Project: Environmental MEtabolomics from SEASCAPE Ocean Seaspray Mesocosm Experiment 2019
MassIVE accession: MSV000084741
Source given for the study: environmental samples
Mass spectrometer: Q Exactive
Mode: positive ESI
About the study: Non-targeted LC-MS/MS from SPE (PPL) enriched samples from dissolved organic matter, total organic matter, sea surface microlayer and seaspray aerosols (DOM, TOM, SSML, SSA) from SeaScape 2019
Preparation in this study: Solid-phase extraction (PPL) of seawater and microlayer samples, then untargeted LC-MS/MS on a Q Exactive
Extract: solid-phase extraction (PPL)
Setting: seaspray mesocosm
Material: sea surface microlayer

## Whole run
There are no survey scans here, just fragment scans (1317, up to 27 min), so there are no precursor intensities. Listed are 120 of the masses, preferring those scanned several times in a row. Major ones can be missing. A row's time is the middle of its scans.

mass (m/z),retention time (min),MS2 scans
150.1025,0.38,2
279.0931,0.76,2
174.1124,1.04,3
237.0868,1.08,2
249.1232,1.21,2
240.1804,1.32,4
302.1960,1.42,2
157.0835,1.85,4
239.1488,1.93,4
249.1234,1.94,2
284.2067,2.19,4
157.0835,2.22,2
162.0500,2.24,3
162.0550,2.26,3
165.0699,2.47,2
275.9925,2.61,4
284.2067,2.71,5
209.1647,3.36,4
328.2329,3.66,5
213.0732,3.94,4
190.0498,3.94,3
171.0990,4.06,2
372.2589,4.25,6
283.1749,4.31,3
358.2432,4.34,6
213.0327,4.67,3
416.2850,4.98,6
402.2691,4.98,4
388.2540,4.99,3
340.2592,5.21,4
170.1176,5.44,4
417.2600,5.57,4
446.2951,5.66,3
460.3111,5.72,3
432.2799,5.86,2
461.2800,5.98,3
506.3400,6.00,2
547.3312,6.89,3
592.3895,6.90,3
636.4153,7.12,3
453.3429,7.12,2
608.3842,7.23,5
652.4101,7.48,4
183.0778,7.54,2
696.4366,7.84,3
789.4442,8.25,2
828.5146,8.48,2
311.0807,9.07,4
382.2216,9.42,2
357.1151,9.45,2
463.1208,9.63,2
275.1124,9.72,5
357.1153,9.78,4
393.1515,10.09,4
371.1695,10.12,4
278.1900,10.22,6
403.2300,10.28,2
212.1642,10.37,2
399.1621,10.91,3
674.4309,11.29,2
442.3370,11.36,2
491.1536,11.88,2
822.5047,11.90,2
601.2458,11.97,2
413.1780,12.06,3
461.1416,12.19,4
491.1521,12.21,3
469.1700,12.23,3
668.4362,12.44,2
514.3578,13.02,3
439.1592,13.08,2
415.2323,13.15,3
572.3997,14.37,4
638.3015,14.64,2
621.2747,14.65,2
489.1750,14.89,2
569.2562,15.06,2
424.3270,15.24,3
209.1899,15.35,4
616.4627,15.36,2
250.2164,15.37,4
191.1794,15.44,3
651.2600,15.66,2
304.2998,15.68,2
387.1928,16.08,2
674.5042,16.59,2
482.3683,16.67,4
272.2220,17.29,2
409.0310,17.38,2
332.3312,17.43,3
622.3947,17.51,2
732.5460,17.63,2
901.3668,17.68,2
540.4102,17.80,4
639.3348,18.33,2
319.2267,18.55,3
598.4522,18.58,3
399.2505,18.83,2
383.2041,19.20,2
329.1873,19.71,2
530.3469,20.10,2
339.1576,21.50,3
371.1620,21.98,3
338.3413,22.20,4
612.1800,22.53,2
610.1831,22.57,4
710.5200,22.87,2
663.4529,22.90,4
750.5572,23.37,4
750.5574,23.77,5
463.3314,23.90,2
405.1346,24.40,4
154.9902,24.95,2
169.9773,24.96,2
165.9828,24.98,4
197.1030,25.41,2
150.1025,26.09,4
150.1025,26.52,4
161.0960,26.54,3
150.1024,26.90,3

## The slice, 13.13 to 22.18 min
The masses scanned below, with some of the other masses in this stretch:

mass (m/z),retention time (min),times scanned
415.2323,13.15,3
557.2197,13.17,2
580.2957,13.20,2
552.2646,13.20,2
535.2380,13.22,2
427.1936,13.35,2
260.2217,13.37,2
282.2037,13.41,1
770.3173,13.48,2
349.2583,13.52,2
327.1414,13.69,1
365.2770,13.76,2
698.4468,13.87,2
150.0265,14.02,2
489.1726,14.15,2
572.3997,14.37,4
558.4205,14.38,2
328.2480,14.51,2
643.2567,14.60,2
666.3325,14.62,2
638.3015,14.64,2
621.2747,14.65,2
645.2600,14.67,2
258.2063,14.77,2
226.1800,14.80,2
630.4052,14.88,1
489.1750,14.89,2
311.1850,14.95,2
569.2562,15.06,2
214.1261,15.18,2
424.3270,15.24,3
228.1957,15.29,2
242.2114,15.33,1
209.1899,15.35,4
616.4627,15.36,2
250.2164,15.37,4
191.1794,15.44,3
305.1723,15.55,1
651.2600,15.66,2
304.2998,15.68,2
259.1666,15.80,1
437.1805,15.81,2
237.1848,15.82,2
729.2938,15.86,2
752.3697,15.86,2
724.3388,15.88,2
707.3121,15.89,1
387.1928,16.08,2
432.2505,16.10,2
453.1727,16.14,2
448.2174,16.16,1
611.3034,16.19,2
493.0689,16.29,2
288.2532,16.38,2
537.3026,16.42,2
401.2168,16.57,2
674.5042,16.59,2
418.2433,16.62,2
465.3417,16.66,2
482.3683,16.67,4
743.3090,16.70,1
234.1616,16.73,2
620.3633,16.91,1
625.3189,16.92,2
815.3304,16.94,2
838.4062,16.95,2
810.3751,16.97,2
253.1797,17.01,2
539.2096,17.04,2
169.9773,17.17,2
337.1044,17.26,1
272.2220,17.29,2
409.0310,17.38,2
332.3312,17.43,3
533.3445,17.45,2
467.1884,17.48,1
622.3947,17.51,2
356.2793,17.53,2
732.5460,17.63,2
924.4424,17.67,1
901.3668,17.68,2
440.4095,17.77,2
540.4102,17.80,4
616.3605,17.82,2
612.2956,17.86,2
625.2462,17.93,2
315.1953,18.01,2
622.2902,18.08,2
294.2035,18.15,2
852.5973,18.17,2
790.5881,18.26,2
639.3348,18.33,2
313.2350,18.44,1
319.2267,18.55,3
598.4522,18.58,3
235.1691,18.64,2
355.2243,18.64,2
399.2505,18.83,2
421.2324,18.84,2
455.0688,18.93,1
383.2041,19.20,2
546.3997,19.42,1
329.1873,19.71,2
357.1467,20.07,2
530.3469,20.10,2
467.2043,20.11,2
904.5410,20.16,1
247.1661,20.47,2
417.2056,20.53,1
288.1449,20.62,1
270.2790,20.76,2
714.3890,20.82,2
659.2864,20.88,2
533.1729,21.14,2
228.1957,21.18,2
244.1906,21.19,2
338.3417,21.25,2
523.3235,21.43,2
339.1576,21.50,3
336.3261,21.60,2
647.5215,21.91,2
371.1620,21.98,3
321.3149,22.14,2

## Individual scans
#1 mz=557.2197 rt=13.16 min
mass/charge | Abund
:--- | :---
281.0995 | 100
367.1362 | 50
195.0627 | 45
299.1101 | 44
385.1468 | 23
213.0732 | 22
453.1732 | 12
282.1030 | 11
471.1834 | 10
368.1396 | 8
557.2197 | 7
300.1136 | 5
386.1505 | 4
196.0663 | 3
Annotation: Likely CC(O)CC(=O)OC(C)CC(=O)OC(C)CC(=O)OC(C)CC(=O)OC(C)CC(=O)OC(C)CC(=O)O (C24H38O13, [M+Na]+).
Possible structures for C24H38O13 [M+Na]+ (probability):
  79% CC(O)CC(=O)OC(C)CC(=O)OC(C)CC(=O)OC(C)CC(=O)OC(C)CC(=O)OC(C)CC(=O)O
  21% not listed
Peak assignments:
  195.0627 C8H12NaO4+
  213.0732 C8H14NaO5+
  281.0995 C12H18NaO6+
  299.1101 C12H20NaO7+
  367.1362 C16H24NaO8+
  385.1468 C16H26NaO9+
  471.1834 C20H32NaO11+ (C4H6O2 lost)
  557.2197 C24H38NaO13+ precursor

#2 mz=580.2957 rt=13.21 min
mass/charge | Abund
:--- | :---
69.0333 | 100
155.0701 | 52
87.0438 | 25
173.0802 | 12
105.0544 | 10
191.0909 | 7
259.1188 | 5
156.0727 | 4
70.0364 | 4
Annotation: Ion C26H46NO13+, likely [M+NH4]+ of C26H42O13; structure open.
Possible structures for C26H42O13 [M+NH4]+ (probability):
  21% CCOC(=O)CC(C)OC(=O)CC(C)OC(=O)CC(C)OC(=O)CC(C)OC(=O)CC(C)OC(=O)CC(C)O (in silico)
  79% not listed
Peak assignments:
  69.0333 C4H5O+
  87.0438 C4H7O2+
  105.0544 C4H9O3+
  155.0701 C8H11O3+
  173.0802 C8H13O4+
  191.0909 C8H15O5+

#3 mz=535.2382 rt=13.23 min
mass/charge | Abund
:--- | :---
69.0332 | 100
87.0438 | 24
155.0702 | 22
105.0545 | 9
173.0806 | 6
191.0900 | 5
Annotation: Appears at about the same time as scan 1, and together they fit one molecule, C24H38O13, as [M+Na]+ there and [M+H]+ here. [M+H]+ of C24H38O13; best candidate, uncertain: CC(O)CC(=O)OC(C)CC(=O)OC(C)CC(=O)OC(C)CC(=O)OC(C)CC(=O)OC(C)CC(=O)O.
Possible structures for C24H38O13 [M+H]+ (probability):
  54% CC(O)CC(=O)OC(C)CC(=O)OC(C)CC(=O)OC(C)CC(=O)OC(C)CC(=O)OC(C)CC(=O)O
  46% not listed
Peak assignments:
  69.0332 C4H5O+
  87.0438 C4H7O2+
  105.0545 C4H9O3+
  155.0702 C8H11O3+
  173.0806 C8H13O4+

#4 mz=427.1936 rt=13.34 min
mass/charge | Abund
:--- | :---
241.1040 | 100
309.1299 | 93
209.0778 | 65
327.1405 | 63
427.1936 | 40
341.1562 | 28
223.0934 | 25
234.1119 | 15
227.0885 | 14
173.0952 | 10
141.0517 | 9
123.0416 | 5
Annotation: Ion C19H32NaO9+, likely [M+Na]+ of C19H32O9; structure open.
Peak assignments:
  123.0416 C5H8NaO2+
  141.0517 C5H10NaO3+
  173.0952 C12H13O+
  209.0778 C9H14NaO4+
  223.0934 C10H16NaO4+
  227.0885 C9H16NaO5+
  241.1040 C10H18NaO5+
  309.1299 C14H22NaO6+
  327.1405 C14H24NaO7+
  341.1562 C15H26NaO7+ (C4H6O2 lost)
  427.1936 C19H32NaO9+ precursor

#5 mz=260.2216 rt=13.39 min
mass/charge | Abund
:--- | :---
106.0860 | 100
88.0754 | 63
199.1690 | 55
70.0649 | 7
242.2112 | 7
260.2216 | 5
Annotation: Likely N,N-bis(2-hydroxyethyl)decanamide, CCCCCCCCCC(=O)N(CCO)CCO (C14H29NO3, [M+H]+).
Possible structures for C14H29NO3 [M+H]+ (probability):
  77% N,N-bis(2-hydroxyethyl)decanamide, CCCCCCCCCC(=O)N(CCO)CCO
  23% not listed
Peak assignments:
  70.0649 C4H8N+
  88.0754 C4H10NO+
  106.0860 C4H12NO2+
  199.1690 C12H23O2+ (C2H7NO lost)
  242.2112 C14H28NO2+ (H2O lost)
  260.2216 C14H30NO3+ precursor

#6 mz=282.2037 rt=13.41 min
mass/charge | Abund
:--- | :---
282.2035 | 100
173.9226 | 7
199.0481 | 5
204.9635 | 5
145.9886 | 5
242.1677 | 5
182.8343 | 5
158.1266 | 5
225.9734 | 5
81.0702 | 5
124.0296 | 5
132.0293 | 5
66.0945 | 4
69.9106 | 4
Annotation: Appears at about the same time as scan 5, and the two masses fit one molecule, C14H29NO3, as [M+H]+ there and [M+Na]+ here. That would make the ion C14H29NNaO3+.

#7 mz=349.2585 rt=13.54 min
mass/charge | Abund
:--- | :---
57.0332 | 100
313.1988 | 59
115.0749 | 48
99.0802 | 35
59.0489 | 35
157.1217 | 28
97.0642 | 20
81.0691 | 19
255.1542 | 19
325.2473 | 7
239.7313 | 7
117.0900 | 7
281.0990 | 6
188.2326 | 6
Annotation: Ion formula C18H37O6+; adduct and structure open.
Peak assignments:
  57.0332 C3H5O+
  59.0489 C3H7O+
  81.0691 C6H9+
  97.0642 C6H9O+
  99.0802 C6H11O+
  115.0749 C6H11O2+
  117.0900 C6H13O2+
  157.1217 C9H17O2+

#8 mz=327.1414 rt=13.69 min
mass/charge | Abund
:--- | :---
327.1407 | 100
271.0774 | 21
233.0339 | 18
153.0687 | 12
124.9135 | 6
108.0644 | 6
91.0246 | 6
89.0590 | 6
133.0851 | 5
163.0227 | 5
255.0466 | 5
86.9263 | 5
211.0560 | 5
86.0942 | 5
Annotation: Best ion formula, uncertain: C14H24NaO7+. This spectrum alone may not be enough to confirm it.

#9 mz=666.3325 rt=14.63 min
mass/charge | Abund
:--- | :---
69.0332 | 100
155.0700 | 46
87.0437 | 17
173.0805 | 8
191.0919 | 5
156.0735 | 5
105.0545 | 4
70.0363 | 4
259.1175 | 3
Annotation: Ion C30H52NO15+, likely [M+NH4]+ of C30H48O15; structure open.
Possible structures for C30H48O15 [M+NH4]+ (probability):
  17% CCOC(=O)CC(C)OC(=O)CC(C)OC(=O)CC(C)OC(=O)CC(C)OC(=O)CC(C)OC(=O)CC(C)OC(=O)CC(C)O (in silico)
  83% not listed
Peak assignments:
  69.0332 C4H5O+
  87.0437 C4H7O2+
  155.0700 C8H11O3+
  173.0805 C8H13O4+
  191.0919 C8H15O5+

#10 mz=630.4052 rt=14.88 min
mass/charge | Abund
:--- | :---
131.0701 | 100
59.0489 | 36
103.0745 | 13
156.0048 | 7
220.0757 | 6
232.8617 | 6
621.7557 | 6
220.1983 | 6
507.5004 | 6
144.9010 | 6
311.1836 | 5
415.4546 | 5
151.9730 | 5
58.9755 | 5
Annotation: Ion C29H60NO13+, likely [M+NH4]+ of C29H56O13; structure open.
Peak assignments:
  59.0489 C3H7O+
  103.0745 C5H11O2+
  131.0701 C6H11O3+
  220.0757 C15H10NO+

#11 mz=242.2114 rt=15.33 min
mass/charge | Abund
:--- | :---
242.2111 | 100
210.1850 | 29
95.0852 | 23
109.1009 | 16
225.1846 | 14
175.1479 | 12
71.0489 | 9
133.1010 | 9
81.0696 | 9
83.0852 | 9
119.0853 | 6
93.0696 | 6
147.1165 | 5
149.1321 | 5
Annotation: Ion formula C14H28NO2+; adduct and structure open.
Peak assignments:
  71.0489 C4H7O+
  81.0696 C6H9+
  83.0852 C6H11+
  93.0696 C7H9+
  95.0852 C7H11+
  109.1009 C8H13+
  119.0853 C9H11+
  133.1010 C10H13+
  147.1165 C11H15+
  149.1321 C11H17+
  175.1479 C13H19+
  210.1850 C13H24NO+ (CH4O lost)
  225.1846 C14H25O2+ (NH3 lost)
  242.2111 C14H28NO2+ precursor

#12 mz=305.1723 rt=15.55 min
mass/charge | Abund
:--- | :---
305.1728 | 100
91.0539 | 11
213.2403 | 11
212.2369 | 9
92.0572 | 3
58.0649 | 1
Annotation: By mass alone: 91.0539 C7H7+, 58.0649 C3H8N+. No formula scored well. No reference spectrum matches.

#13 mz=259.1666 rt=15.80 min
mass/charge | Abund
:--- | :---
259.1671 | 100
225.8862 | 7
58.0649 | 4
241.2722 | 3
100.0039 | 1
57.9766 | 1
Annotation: Ion formula C15H24NaO2+; adduct and structure open. This ion alone may not settle the call.

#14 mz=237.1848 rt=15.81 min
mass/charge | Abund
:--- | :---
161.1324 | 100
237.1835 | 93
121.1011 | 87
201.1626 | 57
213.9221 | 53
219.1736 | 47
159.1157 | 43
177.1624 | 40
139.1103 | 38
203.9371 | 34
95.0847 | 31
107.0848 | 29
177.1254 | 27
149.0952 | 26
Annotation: Ion formula C15H25O2+; adduct and structure open.
Peak assignments:
  95.0847 C7H11+
  107.0848 C8H11+
  121.1011 C9H13+
  149.0952 C10H13O+ (C5H12O lost)
  159.1157 C12H15+
  161.1324 C12H17+ (C3H8O2 lost)
  177.1624 C13H21+ (C2H4O2 lost)
  201.1626 C15H21+ (2 H2O lost)
  219.1736 C15H23O+ (H2O lost)
  237.1835 C15H25O2+ precursor

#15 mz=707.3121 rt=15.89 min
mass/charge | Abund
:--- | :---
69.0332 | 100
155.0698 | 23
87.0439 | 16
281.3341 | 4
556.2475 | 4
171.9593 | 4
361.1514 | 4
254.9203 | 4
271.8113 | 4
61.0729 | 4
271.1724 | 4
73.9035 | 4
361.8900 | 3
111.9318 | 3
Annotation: Ion formula C32H51O17+; adduct and structure open. This ion alone may not settle the call.
Peak assignments:
  69.0332 C4H5O+
  87.0439 C4H7O2+
  155.0698 C8H11O3+

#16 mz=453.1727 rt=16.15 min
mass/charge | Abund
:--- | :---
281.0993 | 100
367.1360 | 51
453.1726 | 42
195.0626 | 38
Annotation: [M+Na]+ of C20H30O10; best candidate, uncertain: CC1CC(=O)OC(C)CC(=O)OC(C)CC(=O)OC(C)CC(=O)OC(C)CC(=O)O1. Likely class: Carboxylic acids and derivatives.
Possible structures for C20H30O10 [M+Na]+ (probability):
  51% CC1CC(=O)OC(C)CC(=O)OC(C)CC(=O)OC(C)CC(=O)OC(C)CC(=O)O1
  4% CCC1OC(=O)C(CC)OC(=O)C(CC)OC(=O)C(CC)OC(=O)C(CC)OC1=O
  45% not listed
Peak assignments:
  195.0626 C8H12NaO4+
  281.0993 C12H18NaO6+
  367.1360 C16H24NaO8+ (C4H6O2 lost)
  453.1726 C20H30NaO10+ precursor

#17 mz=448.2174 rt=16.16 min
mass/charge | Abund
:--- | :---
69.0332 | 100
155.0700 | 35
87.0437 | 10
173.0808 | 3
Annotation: Appears at about the same time as scan 16, and the two masses fit one molecule, C20H30O10, as [M+Na]+ there and [M+NH4]+ here. That would make the ion C20H34NO10+.
Peak assignments:
  69.0332 C4H5O+
  87.0437 C4H7O2+
  155.0700 C8H11O3+

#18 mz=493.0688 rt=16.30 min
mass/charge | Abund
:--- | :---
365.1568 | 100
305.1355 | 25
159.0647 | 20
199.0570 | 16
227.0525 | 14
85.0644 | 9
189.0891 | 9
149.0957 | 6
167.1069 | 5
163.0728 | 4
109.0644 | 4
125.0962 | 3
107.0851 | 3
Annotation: By mass alone: 159.0647 C7H11O4+, 149.0957 C10H13O+, 85.0644 C5H9O+. No formula scored well. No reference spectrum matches.

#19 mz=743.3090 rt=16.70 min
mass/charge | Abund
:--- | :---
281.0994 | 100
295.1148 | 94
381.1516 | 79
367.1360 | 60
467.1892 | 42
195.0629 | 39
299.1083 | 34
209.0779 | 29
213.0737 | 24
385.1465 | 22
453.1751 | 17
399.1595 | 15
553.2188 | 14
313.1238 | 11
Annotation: Ion C33H52NaO17+, likely [M+Na]+ of C33H52O17; structure open.
Possible structures for C33H52O17 [M+Na]+ (probability):
  16% COC(=O)CC(C)OC(=O)CC(C)OC(=O)CC(C)OC(=O)CC(C)OC(=O)CC(C)OC(=O)CC(C)OC(=O)CC(C)OC(=O)CC(C)O (in silico)
  84% not listed
Peak assignments:
  195.0629 C8H12NaO4+
  209.0779 C9H14NaO4+
  213.0737 C8H14NaO5+
  281.0994 C12H18NaO6+
  295.1148 C13H20NaO6+
  367.1360 C16H24NaO8+
  381.1516 C17H26NaO8+
  385.1465 C16H26NaO9+
  399.1595 C26H23O4+
  453.1751 C22H29O10+

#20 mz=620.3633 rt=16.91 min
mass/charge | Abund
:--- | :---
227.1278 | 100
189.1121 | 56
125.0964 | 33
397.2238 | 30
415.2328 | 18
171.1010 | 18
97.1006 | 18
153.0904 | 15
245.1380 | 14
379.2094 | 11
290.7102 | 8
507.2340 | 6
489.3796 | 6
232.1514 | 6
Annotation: Best ion formula, uncertain: C30H54NO12+.
Peak assignments:
  97.1006 C7H13+
  125.0964 C8H13O+
  153.0904 C9H13O2+
  171.1010 C9H15O3+
  189.1121 C9H17O4+
  227.1278 C12H19O4+
  245.1380 C12H21O5+
  415.2328 C21H35O8+

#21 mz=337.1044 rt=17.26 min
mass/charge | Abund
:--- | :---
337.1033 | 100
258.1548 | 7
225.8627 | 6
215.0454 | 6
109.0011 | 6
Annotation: Best ion formula, uncertain: C18H18NaO5+.

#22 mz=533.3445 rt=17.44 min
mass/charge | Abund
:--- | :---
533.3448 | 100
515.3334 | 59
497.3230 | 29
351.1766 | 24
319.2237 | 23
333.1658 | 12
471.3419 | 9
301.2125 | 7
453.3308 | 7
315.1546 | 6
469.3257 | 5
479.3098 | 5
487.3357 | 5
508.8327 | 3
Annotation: Ion C29H50NaO7+, likely [M+Na]+ of C29H50O7; structure open.
Possible structures for C29H50O7 [M+Na]+ (probability):
  8% CCC(C)CC(C=C(C)C(O)C(C)C=CC(O)C(C)C=CC(O)C(C)C=CC(O)C(C)C(=O)O)CO
  5% CC(C)=CC=CC(C)CC=CC(C)C1CCCC(O)C(O)C(O)CC(C)C(O)CC(O)CCC(=O)O1
  87% not listed
Peak assignments:
  301.2125 C18H30NaO2+
  319.2237 C18H32NaO3+
  333.1658 C17H26NaO5+
  351.1766 C17H28NaO6+
  515.3334 C29H48NaO6+ (H2O lost)
  533.3448 C29H50NaO7+ precursor

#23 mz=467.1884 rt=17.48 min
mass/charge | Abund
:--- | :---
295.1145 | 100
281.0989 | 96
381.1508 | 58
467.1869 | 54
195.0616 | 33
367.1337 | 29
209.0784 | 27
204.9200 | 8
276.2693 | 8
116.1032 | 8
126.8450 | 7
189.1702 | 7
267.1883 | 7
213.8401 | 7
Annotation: Ion C21H32NaO10+, likely [M+Na]+ of C21H32O10; structure open.
Possible structures for C21H32O10 [M+Na]+ (probability):
  19% CC1CCC(=O)OC(C)CC(=O)OC(C)CC(=O)OC(C)CC(=O)OC(C)CC(=O)O1 (in silico)
  81% not listed
Peak assignments:
  195.0616 C8H12NaO4+
  209.0784 C9H14NaO4+
  281.0989 C12H18NaO6+
  295.1145 C13H20NaO6+
  381.1508 C17H26NaO8+ (C4H6O2 lost)
  467.1869 C21H32NaO10+ precursor

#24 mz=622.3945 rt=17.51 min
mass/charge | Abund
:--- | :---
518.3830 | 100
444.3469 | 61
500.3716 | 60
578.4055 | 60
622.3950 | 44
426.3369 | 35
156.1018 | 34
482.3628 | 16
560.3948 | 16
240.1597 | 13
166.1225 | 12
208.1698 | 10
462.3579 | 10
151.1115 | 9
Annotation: Ion formula C34H56NO9+; adduct and structure open.
Peak assignments:
  151.1115 C10H15O+
  156.1018 C8H14NO2+
  166.1225 C10H16NO+
  208.1698 C13H22NO+
  240.1597 C13H22NO3+
  426.3369 C28H44NO2+
  444.3469 C28H46NO3+
  462.3579 C28H48NO4+
  482.3628 C31H48NO3+
  500.3716 C31H50NO4+
  518.3830 C31H52NO5+
  560.3948 C33H54NO6+ (CH2O3 lost)
  578.4055 C33H56NO7+ (CO2 lost)
  622.3950 C34H56NO9+ precursor

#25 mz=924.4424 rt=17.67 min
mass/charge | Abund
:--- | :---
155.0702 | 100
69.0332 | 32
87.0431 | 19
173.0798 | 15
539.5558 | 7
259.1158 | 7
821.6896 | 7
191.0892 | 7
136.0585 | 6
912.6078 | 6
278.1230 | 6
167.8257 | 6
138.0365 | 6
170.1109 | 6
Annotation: Best ion formula, uncertain: C42H70NO21+.
Peak assignments:
  69.0332 C4H5O+
  87.0431 C4H7O2+
  155.0702 C8H11O3+
  173.0798 C8H13O4+
  278.1230 C11H20NO7+

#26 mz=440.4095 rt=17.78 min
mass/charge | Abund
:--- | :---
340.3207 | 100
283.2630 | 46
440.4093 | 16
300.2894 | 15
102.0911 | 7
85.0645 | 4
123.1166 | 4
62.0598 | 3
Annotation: Ion C27H54NO3+, likely [M+H]+ of C27H53NO3; structure open.
Possible structures for C27H53NO3 [M+H]+ (probability):
  20% CCCCCCCCCCCCCCCC(=O)OCCN1C(C)(C)CC(O)CC1(C)C (in silico)
  80% not listed
Peak assignments:
  85.0645 C5H9O+
  102.0911 C5H12NO+
  283.2630 C18H35O2+
  300.2894 C18H38NO2+
  340.3207 C21H42NO2+
  440.4093 C27H54NO3+ precursor

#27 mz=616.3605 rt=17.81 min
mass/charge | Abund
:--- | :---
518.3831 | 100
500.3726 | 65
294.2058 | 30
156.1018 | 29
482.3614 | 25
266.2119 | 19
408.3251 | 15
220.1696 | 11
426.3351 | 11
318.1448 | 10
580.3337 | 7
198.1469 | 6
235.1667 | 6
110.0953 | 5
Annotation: Losses from the precursor: H3PO4 to 518.3831. By mass alone: 156.1018 C8H14NO2+. No formula scored well. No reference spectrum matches.

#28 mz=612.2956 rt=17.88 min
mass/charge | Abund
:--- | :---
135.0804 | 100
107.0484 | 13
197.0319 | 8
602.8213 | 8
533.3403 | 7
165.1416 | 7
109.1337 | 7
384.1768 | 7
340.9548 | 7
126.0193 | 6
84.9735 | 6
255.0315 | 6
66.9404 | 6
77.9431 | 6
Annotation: Best ion formula, uncertain: C37H42NO7+. A better scan would help confirm this.
Peak assignments:
  107.0484 C7H7O+
  135.0804 C9H11O+

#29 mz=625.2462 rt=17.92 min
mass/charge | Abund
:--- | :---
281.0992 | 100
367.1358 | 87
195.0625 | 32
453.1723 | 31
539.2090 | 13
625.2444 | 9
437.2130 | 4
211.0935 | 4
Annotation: [M+Na]+ of C28H42O14; best candidate, uncertain: CC1CC(=O)OC(C)CC(=O)OC(C)CC(=O)OC(C)CC(=O)OC(C)CC(=O)OC(C)CC(=O)OC(C)CC(=O)O1.
Possible structures for C28H42O14 [M+Na]+ (probability):
  59% CC1CC(=O)OC(C)CC(=O)OC(C)CC(=O)OC(C)CC(=O)OC(C)CC(=O)OC(C)CC(=O)OC(C)CC(=O)O1
  6% CCC1OC(=O)C(CC)OC(=O)C(CC)OC(=O)C(CC)OC(=O)C(CC)OC(=O)C(CC)OC(=O)C(CC)OC1=O
  35% not listed
Peak assignments:
  195.0625 C8H12NaO4+
  281.0992 C12H18NaO6+
  367.1358 C16H24NaO8+
  437.2130 C21H34NaO8+
  453.1723 C20H30NaO10+
  539.2090 C24H36NaO12+ (C4H6O2 lost)
  625.2444 C28H42NaO14+ precursor

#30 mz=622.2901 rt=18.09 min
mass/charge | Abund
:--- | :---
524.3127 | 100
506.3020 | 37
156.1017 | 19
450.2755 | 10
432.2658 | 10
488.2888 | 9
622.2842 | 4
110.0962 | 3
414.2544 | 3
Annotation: Losses from the precursor: H3PO4 to 524.3127. By mass alone: 156.1017 C8H14NO2+. Tentative formulas, best first: C33H46NNaO7P+, score 0.20. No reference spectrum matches.

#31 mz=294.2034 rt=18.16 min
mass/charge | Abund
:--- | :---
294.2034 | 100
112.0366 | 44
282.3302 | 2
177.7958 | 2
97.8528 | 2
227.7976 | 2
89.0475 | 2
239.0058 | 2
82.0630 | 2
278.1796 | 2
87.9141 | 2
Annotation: [M+Na]+ of C15H29NO3; a weak lead is N-Dodecanoyl-N-methylglycine, CCCCCCCCCCCC(=O)N(C)CC(=O)O or something close to it.
Peak assignments:
  82.0630 C3H9NNa+
  112.0366 C3H7NNaO2+
  294.2034 C15H29NNaO3+ precursor

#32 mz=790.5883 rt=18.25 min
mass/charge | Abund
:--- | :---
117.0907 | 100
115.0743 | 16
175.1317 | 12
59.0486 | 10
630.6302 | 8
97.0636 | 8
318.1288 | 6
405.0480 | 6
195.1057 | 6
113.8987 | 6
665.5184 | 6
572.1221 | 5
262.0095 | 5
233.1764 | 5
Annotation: Likely CC(O)COC(C)COC(C)COC(C)COC(C)COC(C)COC(C)COC(C)COC(C)COC(C)COC(C)COC(C)COC(C)CO (C39H80O14, [M+NH4]+).
Possible structures for C39H80O14 [M+NH4]+ (probability):
  72% CC(O)COC(C)COC(C)COC(C)COC(C)COC(C)COC(C)COC(C)COC(C)COC(C)COC(C)COC(C)COC(C)CO
  28% not listed
Peak assignments:
  59.0486 C3H7O+
  97.0636 C6H9O+
  115.0743 C6H11O2+
  117.0907 C6H13O2+
  175.1317 C9H19O3+
  665.5184 C36H73O10+

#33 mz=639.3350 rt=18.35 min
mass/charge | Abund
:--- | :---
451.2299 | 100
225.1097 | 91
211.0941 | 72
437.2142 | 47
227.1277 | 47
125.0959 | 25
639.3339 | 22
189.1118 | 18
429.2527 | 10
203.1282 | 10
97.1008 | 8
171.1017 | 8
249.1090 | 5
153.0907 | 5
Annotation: Ion C31H52NaO12+, likely [M+Na]+ of C31H52O12; structure open.
Peak assignments:
  97.1008 C7H13+
  125.0959 C8H13O+
  153.0907 C9H13O2+
  171.1017 C9H15O3+
  189.1118 C9H17O4+
  203.1282 C10H19O4+
  211.0941 C9H16NaO4+
  225.1097 C10H18NaO4+
  227.1277 C12H19O4+
  249.1090 C12H18NaO4+
  437.2142 C21H34NaO8+
  451.2299 C22H36NaO8+
  639.3339 C31H52NaO12+ precursor

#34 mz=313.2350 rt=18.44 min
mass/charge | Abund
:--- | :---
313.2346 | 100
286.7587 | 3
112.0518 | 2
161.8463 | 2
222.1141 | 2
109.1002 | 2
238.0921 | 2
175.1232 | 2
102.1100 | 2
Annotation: Ion formula C16H34NaO4+; adduct and structure open. This ion alone may not settle the call.

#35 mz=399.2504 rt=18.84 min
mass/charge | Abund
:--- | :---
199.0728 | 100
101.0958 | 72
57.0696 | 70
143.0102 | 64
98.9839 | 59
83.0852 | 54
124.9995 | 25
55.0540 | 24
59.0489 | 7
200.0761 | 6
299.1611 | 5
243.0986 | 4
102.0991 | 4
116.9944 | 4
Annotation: [M+H]+ of Tri(butoxyethyl)phosphate (C18H39O7P); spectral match. CCCCOCCOP(=O)(OCCOCCCC)OCCOCCCC.
Peak assignments:
  55.0540 C4H7+
  57.0696 C4H9+
  59.0489 C3H7O+
  83.0852 C6H11+
  98.9839 H4O4P+
  101.0958 C6H13O+
  124.9995 C2H6O4P+
  143.0102 C2H8O5P+
  199.0728 C6H16O5P+
  243.0986 C8H20O6P+
  299.1611 C12H28O6P+

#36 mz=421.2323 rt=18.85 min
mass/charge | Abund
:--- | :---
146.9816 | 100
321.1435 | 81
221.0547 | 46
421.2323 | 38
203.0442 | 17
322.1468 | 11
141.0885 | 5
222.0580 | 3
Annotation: Elutes with scan 35, and the two masses fit one molecule, C18H39O7P, as [M+H]+ there and [M+Na]+ here. The ion is then C18H39NaO7P+.
Possible structures for C18H39O7P [M+Na]+ (probability):
  17% Tri(butoxyethyl)phosphate, CCCCOCCOP(=O)(OCCOCCCC)OCCOCCCC
  83% not listed
Peak assignments:
  141.0885 C6H14NaO2+
  146.9816 C2H5NaO4P+
  203.0442 C6H13NaO4P+
  221.0547 C6H15NaO5P+
  321.1435 C12H27NaO6P+
  421.2323 C18H39NaO7P+ precursor

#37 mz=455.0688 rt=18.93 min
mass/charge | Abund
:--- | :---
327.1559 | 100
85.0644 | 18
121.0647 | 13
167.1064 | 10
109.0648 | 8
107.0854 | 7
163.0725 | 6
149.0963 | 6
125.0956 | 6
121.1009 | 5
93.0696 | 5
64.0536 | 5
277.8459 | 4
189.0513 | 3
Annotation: By mass alone: 167.1064 C10H15O2+, 125.0956 C8H13O+, 121.1009 C9H13+, 121.0647 C8H9O+, 109.0648 C7H9O+, 107.0854 C8H11+, 93.0696 C7H9+, 85.0644 C5H9O+. No formula scored well. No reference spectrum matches.

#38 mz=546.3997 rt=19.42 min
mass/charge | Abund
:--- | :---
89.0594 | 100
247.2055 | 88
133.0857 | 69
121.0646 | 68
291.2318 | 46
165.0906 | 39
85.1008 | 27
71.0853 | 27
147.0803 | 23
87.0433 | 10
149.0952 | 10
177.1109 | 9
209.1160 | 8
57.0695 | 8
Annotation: Ion C29H56NO8+, likely [M+NH4]+ of C29H52O8; structure open. Likely class: Phenol ethers.
Possible structures for C29H52O8 [M+NH4]+ (probability):
  49% CCCCCCCCCc1ccc(OCCOCCOCCOCCOCCOCCOCCO)cc1
  6% CCCCCCC(C)(C)c1ccc(OCCOCCOCCOCCOCCOCCOCCO)cc1
  5% CCC(C)CCC(CC)c1ccc(OCCOCCOCCOCCOCCOCCOCCO)cc1
  3% CC(C)CCCCCCc1ccc(OCCOCCOCCOCCOCCOCCOCCO)cc1
  37% not listed
Peak assignments:
  57.0695 C4H9+
  71.0853 C5H11+
  85.1008 C6H13+
  87.0433 C4H7O2+
  121.0646 C8H9O+
  147.0803 C10H11O+
  149.0952 C10H13O+
  165.0906 C10H13O2+
  209.1160 C12H17O3+
  247.2055 C17H27O+
  291.2318 C19H31O2+

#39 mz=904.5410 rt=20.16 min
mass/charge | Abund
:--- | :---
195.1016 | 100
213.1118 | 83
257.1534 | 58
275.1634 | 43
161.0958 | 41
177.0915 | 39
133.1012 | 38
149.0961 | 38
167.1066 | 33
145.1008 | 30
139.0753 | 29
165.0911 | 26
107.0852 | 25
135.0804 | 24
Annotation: Ion C49H78NO14+, likely [M+NH4]+ of C49H74O14; structure open.
Peak assignments:
  107.0852 C8H11+
  133.1012 C10H13+
  135.0804 C9H11O+
  139.0753 C8H11O2+
  145.1008 C11H13+
  149.0961 C10H13O+
  161.0958 C11H13O+
  165.0911 C10H13O2+
  167.1066 C10H15O2+
  177.0915 C11H13O2+
  195.1016 C11H15O3+
  213.1118 C11H17O4+
  257.1534 C17H21O2+
  275.1634 C17H23O3+

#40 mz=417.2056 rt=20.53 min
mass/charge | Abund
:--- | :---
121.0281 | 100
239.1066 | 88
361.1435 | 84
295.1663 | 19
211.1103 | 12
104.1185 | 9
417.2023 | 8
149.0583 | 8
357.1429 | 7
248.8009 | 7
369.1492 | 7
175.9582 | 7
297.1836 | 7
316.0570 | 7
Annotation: Ion formula C27H29O4+; adduct and structure open.
Peak assignments:
  121.0281 C7H5O2+
  211.1103 C15H15O+
  239.1066 C16H15O2+
  297.1836 C20H25O2+
  361.1435 C23H21O4+ (C4H8 lost)
  417.2023 C27H29O4+ precursor

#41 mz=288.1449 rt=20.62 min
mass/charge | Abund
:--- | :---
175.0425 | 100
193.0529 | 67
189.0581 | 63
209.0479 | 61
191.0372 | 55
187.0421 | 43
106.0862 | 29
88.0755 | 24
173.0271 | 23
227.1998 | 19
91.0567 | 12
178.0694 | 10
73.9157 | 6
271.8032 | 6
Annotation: By mass alone: 106.0862 C4H12NO2+, 88.0755 C4H10NO+. No formula scored well. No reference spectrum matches.

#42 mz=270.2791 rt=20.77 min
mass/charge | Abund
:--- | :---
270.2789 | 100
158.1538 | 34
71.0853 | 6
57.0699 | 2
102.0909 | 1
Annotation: Ion C17H36NO+, likely [M+H]+ of C17H35NO; structure open.
Possible structures for C17H35NO [M+H]+ (probability):
  28% N,N-bis(2-ethylhexyl)formamide, CCCCC(CC)CN(C=O)CC(CC)CCCC
  6% N,N-dioctylformamide, CCCCCCCCN(C=O)CCCCCCCC
  4% N-octylnonanamide, CCCCCCCCNC(=O)CCCCCCCC
  62% not listed
Peak assignments:
  57.0699 C4H9+
  71.0853 C5H11+
  158.1538 C9H20NO+
  270.2789 C17H36NO+ precursor

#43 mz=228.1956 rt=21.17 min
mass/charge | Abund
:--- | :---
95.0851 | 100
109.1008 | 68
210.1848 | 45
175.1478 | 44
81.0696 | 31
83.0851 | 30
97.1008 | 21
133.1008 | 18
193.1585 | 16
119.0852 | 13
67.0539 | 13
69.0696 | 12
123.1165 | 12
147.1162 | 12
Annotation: Ion formula C13H26NO2+; adduct and structure open.
Peak assignments:
  67.0539 C5H7+
  69.0696 C5H9+
  81.0696 C6H9+
  83.0851 C6H11+
  95.0851 C7H11+
  97.1008 C7H13+
  109.1008 C8H13+
  119.0852 C9H11+
  123.1165 C9H15+
  133.1008 C10H13+
  147.1162 C11H15+
  175.1478 C13H19+ (2 H2O + NH3 lost)
  193.1585 C13H21O+ (H2O + NH3 lost)
  210.1848 C13H24NO+ (H2O lost)

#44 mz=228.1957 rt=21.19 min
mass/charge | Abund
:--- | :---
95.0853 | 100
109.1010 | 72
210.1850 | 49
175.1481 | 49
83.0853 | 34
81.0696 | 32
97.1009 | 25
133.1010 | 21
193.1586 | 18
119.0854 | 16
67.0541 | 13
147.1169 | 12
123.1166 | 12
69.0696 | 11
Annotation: Ion formula C13H26NO2+; adduct and structure open.
Peak assignments:
  67.0541 C5H7+
  69.0696 C5H9+
  81.0696 C6H9+
  83.0853 C6H11+
  95.0853 C7H11+
  97.1009 C7H13+
  109.1010 C8H13+
  119.0854 C9H11+
  123.1166 C9H15+
  133.1010 C10H13+
  147.1169 C11H15+
  175.1481 C13H19+ (2 H2O + NH3 lost)
  193.1586 C13H21O+ (H2O + NH3 lost)
  210.1850 C13H24NO+ (H2O lost)

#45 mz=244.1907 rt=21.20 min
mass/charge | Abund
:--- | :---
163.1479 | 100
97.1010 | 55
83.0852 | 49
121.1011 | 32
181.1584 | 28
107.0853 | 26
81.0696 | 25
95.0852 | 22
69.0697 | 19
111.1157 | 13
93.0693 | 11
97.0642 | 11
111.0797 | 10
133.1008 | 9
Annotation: Ion formula C13H26NO3+; adduct and structure open.
Peak assignments:
  69.0697 C5H9+
  81.0696 C6H9+
  83.0852 C6H11+
  93.0693 C7H9+
  95.0852 C7H11+
  97.0642 C6H9O+
  97.1010 C7H13+
  107.0853 C8H11+
  111.0797 C7H11O+
  111.1157 C8H15+
  121.1011 C9H13+
  133.1008 C10H13+
  163.1479 C12H19+
  181.1584 C12H21O+ (CH5NO2 lost)

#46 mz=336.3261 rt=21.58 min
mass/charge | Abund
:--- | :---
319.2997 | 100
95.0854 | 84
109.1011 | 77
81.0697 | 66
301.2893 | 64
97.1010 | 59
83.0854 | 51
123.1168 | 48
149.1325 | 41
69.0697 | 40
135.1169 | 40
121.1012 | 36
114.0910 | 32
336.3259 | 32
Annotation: Ion C22H42NO+, likely [M+H]+ of C22H41NO; structure open.
Peak assignments:
  69.0697 C5H9+
  81.0697 C6H9+
  83.0854 C6H11+
  95.0854 C7H11+
  97.1010 C7H13+
  109.1011 C8H13+
  114.0910 C6H12NO+
  121.1012 C9H13+
  123.1168 C9H15+
  135.1169 C10H15+
  149.1325 C11H17+
  301.2893 C22H37+ (H2O + NH3 lost)
  319.2997 C22H39O+ (NH3 lost)
  336.3259 C22H42NO+ precursor

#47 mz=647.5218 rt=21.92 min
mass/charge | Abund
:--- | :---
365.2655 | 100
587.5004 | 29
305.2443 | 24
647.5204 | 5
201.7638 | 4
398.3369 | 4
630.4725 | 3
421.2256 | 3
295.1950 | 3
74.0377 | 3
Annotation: Ion formula C38H72NaO6+; adduct and structure open.
Peak assignments:
  305.2443 C18H34NaO2+
  365.2655 C20H38NaO4+
  587.5004 C36H68NaO4+ (C2H4O2 lost)
  647.5204 C38H72NaO6+ precursor

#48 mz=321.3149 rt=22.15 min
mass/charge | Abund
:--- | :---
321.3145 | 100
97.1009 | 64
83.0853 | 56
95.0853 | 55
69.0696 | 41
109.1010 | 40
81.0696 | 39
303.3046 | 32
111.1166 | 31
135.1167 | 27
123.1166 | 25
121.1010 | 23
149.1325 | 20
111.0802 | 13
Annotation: Ion formula C22H41O+; adduct and structure open.
Peak assignments:
  69.0696 C5H9+
  81.0696 C6H9+
  83.0853 C6H11+
  95.0853 C7H11+
  97.1009 C7H13+
  109.1010 C8H13+
  111.0802 C7H11O+
  111.1166 C8H15+
  121.1010 C9H13+
  123.1166 C9H15+
  135.1167 C10H15+
  149.1325 C11H17+
  303.3046 C22H39+ (H2O lost)
  321.3145 C22H41O+ precursor

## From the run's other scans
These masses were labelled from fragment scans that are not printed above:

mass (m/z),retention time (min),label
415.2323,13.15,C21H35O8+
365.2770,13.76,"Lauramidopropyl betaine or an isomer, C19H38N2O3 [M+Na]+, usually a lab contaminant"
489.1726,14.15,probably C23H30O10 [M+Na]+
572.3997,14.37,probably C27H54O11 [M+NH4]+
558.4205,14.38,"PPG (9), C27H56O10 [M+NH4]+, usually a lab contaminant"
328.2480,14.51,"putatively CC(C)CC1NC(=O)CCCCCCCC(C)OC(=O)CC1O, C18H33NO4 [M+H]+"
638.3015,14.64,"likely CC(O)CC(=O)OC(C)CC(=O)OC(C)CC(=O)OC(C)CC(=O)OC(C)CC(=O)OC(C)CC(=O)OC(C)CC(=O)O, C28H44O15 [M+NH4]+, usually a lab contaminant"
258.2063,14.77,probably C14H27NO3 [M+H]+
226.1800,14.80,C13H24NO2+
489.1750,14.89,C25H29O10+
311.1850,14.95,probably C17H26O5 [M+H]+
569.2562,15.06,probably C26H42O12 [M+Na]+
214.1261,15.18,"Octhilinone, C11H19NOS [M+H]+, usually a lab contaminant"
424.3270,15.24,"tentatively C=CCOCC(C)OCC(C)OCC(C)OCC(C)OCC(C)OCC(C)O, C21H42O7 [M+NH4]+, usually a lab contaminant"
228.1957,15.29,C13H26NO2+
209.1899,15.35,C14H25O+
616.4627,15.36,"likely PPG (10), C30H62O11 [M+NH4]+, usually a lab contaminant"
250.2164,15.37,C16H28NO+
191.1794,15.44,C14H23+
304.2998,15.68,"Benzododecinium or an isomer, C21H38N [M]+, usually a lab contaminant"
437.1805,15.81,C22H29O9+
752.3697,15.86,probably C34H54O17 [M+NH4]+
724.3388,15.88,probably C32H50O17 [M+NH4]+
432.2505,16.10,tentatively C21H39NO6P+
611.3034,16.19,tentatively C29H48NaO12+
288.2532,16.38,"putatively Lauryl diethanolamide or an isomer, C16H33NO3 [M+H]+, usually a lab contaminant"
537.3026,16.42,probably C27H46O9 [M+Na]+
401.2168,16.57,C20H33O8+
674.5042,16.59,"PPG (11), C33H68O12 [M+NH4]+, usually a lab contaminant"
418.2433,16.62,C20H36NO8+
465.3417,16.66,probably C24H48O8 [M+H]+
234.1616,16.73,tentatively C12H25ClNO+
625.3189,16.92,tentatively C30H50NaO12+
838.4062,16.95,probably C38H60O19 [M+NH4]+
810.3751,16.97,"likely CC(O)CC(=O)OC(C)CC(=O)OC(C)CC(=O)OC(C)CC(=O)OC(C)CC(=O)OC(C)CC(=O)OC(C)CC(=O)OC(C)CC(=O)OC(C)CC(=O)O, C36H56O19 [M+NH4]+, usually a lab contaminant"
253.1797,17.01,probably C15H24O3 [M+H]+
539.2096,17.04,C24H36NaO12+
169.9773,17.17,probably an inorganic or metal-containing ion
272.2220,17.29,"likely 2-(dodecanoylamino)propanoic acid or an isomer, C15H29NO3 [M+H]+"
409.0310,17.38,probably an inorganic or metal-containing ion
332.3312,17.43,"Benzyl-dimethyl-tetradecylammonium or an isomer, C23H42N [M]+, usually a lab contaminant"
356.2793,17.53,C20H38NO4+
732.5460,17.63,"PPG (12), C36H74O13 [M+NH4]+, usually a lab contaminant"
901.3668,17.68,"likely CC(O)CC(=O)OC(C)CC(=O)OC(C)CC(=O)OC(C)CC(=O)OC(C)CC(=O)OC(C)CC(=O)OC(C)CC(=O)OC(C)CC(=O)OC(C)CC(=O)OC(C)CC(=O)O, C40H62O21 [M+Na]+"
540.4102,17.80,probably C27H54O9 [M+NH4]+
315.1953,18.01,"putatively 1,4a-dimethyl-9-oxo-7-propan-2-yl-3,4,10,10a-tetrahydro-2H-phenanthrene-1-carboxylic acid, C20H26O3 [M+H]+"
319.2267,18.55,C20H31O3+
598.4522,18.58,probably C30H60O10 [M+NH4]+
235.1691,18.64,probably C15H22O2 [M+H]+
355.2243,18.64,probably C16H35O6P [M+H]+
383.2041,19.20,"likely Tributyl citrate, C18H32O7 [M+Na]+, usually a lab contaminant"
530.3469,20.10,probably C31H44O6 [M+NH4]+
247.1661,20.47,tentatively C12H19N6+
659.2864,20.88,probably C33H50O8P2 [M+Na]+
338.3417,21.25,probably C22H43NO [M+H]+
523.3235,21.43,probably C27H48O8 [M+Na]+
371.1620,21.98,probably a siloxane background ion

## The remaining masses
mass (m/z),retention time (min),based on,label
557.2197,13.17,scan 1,"likely CC(O)CC(=O)OC(C)CC(=O)OC(C)CC(=O)OC(C)CC(=O)OC(C)CC(=O)OC(C)CC(=O)O, C24H38O13 [M+Na]+, usually a lab contaminant"
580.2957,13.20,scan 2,probably C26H42O13 [M+NH4]+
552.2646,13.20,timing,"probably [M+NH4]+ of the molecule that gives 557.2197 (C24H38O13), usually a lab contaminant"
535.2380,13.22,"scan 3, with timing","probably [M+H]+ of the molecule that gives 557.2197 (C24H38O13), usually a lab contaminant"
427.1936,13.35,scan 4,probably C19H32O9 [M+Na]+
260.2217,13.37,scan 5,"likely N,N-bis(2-hydroxyethyl)decanamide, C14H29NO3 [M+H]+, usually a lab contaminant"
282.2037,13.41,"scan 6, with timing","probably [M+Na]+ of the molecule that gives 260.2217 (likely N,N-bis(2-hydroxyethyl)decanamide), usually a lab contaminant"
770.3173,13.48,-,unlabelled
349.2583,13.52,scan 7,C18H37O6+
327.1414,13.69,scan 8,tentatively C14H24NaO7+
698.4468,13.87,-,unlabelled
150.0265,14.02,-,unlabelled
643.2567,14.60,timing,"probably [M+Na]+ of the molecule that gives 638.3015 (C28H44O15), usually a lab contaminant"
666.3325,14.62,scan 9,probably C30H48O15 [M+NH4]+
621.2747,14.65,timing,"probably [M+H]+ of the molecule that gives 638.3015 (C28H44O15), usually a lab contaminant"
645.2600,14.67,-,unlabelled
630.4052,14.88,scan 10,probably C29H56O13 [M+NH4]+
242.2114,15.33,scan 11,C14H28NO2+
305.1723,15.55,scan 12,unlabelled
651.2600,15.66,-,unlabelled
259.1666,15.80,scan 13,probably C15H24NaO2+
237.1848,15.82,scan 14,C15H25O2+
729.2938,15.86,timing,probably [M+Na]+ of the molecule that gives 724.3388 (C32H50O17)
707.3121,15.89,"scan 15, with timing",probably [M+H]+ of the molecule that gives 724.3388 (C32H50O17)
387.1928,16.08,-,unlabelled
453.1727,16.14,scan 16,"tentatively CC1CC(=O)OC(C)CC(=O)OC(C)CC(=O)OC(C)CC(=O)OC(C)CC(=O)O1, C20H30O10 [M+Na]+, usually a lab contaminant"
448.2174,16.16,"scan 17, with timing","probably [M+NH4]+ of the molecule that gives 453.1727 (C20H30O10), usually a lab contaminant"
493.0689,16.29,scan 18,unlabelled
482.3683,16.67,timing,probably [M+NH4]+ of the molecule that gives 465.3417 (C24H48O8)
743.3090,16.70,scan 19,probably C33H52O17 [M+Na]+
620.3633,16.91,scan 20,tentatively C30H54NO12+
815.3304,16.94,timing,"probably [M+Na]+ of the molecule that gives 810.3751 (C36H56O19), usually a lab contaminant"
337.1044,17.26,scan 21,tentatively C18H18NaO5+
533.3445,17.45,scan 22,probably C29H50O7 [M+Na]+
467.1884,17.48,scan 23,probably C21H32O10 [M+Na]+
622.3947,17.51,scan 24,C34H56NO9+
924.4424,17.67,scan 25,tentatively C42H70NO21+
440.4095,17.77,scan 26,probably C27H53NO3 [M+H]+
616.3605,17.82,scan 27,unlabelled
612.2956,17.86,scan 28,tentatively C37H42NO7+
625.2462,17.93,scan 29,"tentatively CC1CC(=O)OC(C)CC(=O)OC(C)CC(=O)OC(C)CC(=O)OC(C)CC(=O)OC(C)CC(=O)OC(C)CC(=O)O1, C28H42O14 [M+Na]+, usually a lab contaminant"
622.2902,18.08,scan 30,unlabelled
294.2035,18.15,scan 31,"tentatively N-Dodecanoyl-N-methylglycine or an isomer, C15H29NO3 [M+Na]+, usually a lab contaminant"
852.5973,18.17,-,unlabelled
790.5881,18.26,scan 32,"likely CC(O)COC(C)COC(C)COC(C)COC(C)COC(C)COC(C)COC(C)COC(C)COC(C)COC(C)COC(C)COC(C)CO, C39H80O14 [M+NH4]+, usually a lab contaminant"
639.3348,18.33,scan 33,probably C31H52O12 [M+Na]+
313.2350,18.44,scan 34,probably C16H34NaO4+
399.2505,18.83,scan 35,"putatively Tri(butoxyethyl)phosphate, C18H39O7P [M+H]+, usually a lab contaminant"
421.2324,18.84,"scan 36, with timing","probably [M+Na]+ of the molecule that gives 399.2505 (putatively Tri(butoxyethyl)phosphate), usually a lab contaminant"
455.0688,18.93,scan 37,unlabelled
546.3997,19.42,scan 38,probably C29H52O8 [M+NH4]+
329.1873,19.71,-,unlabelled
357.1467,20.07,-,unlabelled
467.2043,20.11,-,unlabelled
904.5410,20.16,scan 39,probably C49H74O14 [M+NH4]+
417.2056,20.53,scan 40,C27H29O4+
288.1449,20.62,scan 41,unlabelled
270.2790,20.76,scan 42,probably C17H35NO [M+H]+
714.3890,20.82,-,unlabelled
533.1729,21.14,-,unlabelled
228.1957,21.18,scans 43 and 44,C13H26NO2+
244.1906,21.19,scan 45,C13H26NO3+
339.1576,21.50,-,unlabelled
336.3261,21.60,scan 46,probably C22H41NO [M+H]+
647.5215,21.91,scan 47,C38H72NaO6+
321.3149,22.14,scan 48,C22H41O+

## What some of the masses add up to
- At 13.17 min, 3 masses probably come from one molecule, likely CC(O)CC(=O)OC(C)CC(=O)OC(C)CC(=O)OC(C)CC(=O)OC(C)CC(=O)OC(C)CC(=O)O (C24H38O13), usually a lab contaminant: 557.2197 [M+Na]+, 535.2380 [M+H]+ and 552.2646 [M+NH4]+.
- At 13.37 min, 2 masses probably come from one molecule, likely N,N-bis(2-hydroxyethyl)decanamide (C14H29NO3), usually a lab contaminant: 260.2217 [M+H]+ and 282.2037 [M+Na]+.
- At 14.64 min, 3 masses probably come from one molecule, likely CC(O)CC(=O)OC(C)CC(=O)OC(C)CC(=O)OC(C)CC(=O)OC(C)CC(=O)OC(C)CC(=O)OC(C)CC(=O)O (C28H44O15), usually a lab contaminant: 638.3015 [M+NH4]+, 621.2747 [M+H]+ and 643.2567 [M+Na]+.
- At 15.88 min, 3 masses probably come from one molecule, C32H50O17: 724.3388 [M+NH4]+, 707.3121 [M+H]+ and 729.2938 [M+Na]+.
- At 16.14 min, 2 masses probably come from one molecule, tentatively CC1CC(=O)OC(C)CC(=O)OC(C)CC(=O)OC(C)CC(=O)OC(C)CC(=O)O1 (C20H30O10), usually a lab contaminant: 453.1727 [M+Na]+ and 448.2174 [M+NH4]+.
- At 16.66 min, 2 masses probably come from one molecule, C24H48O8: 465.3417 [M+H]+ and 482.3683 [M+NH4]+.
- At 16.97 min, 2 masses probably come from one molecule, likely CC(O)CC(=O)OC(C)CC(=O)OC(C)CC(=O)OC(C)CC(=O)OC(C)CC(=O)OC(C)CC(=O)OC(C)CC(=O)OC(C)CC(=O)OC(C)CC(=O)O (C36H56O19), usually a lab contaminant: 810.3751 [M+NH4]+ and 815.3304 [M+Na]+.
- At 18.83 min, 2 masses probably come from one molecule, putatively Tri(butoxyethyl)phosphate (C18H39O7P), usually a lab contaminant: 399.2505 [M+H]+ and 421.2324 [M+Na]+.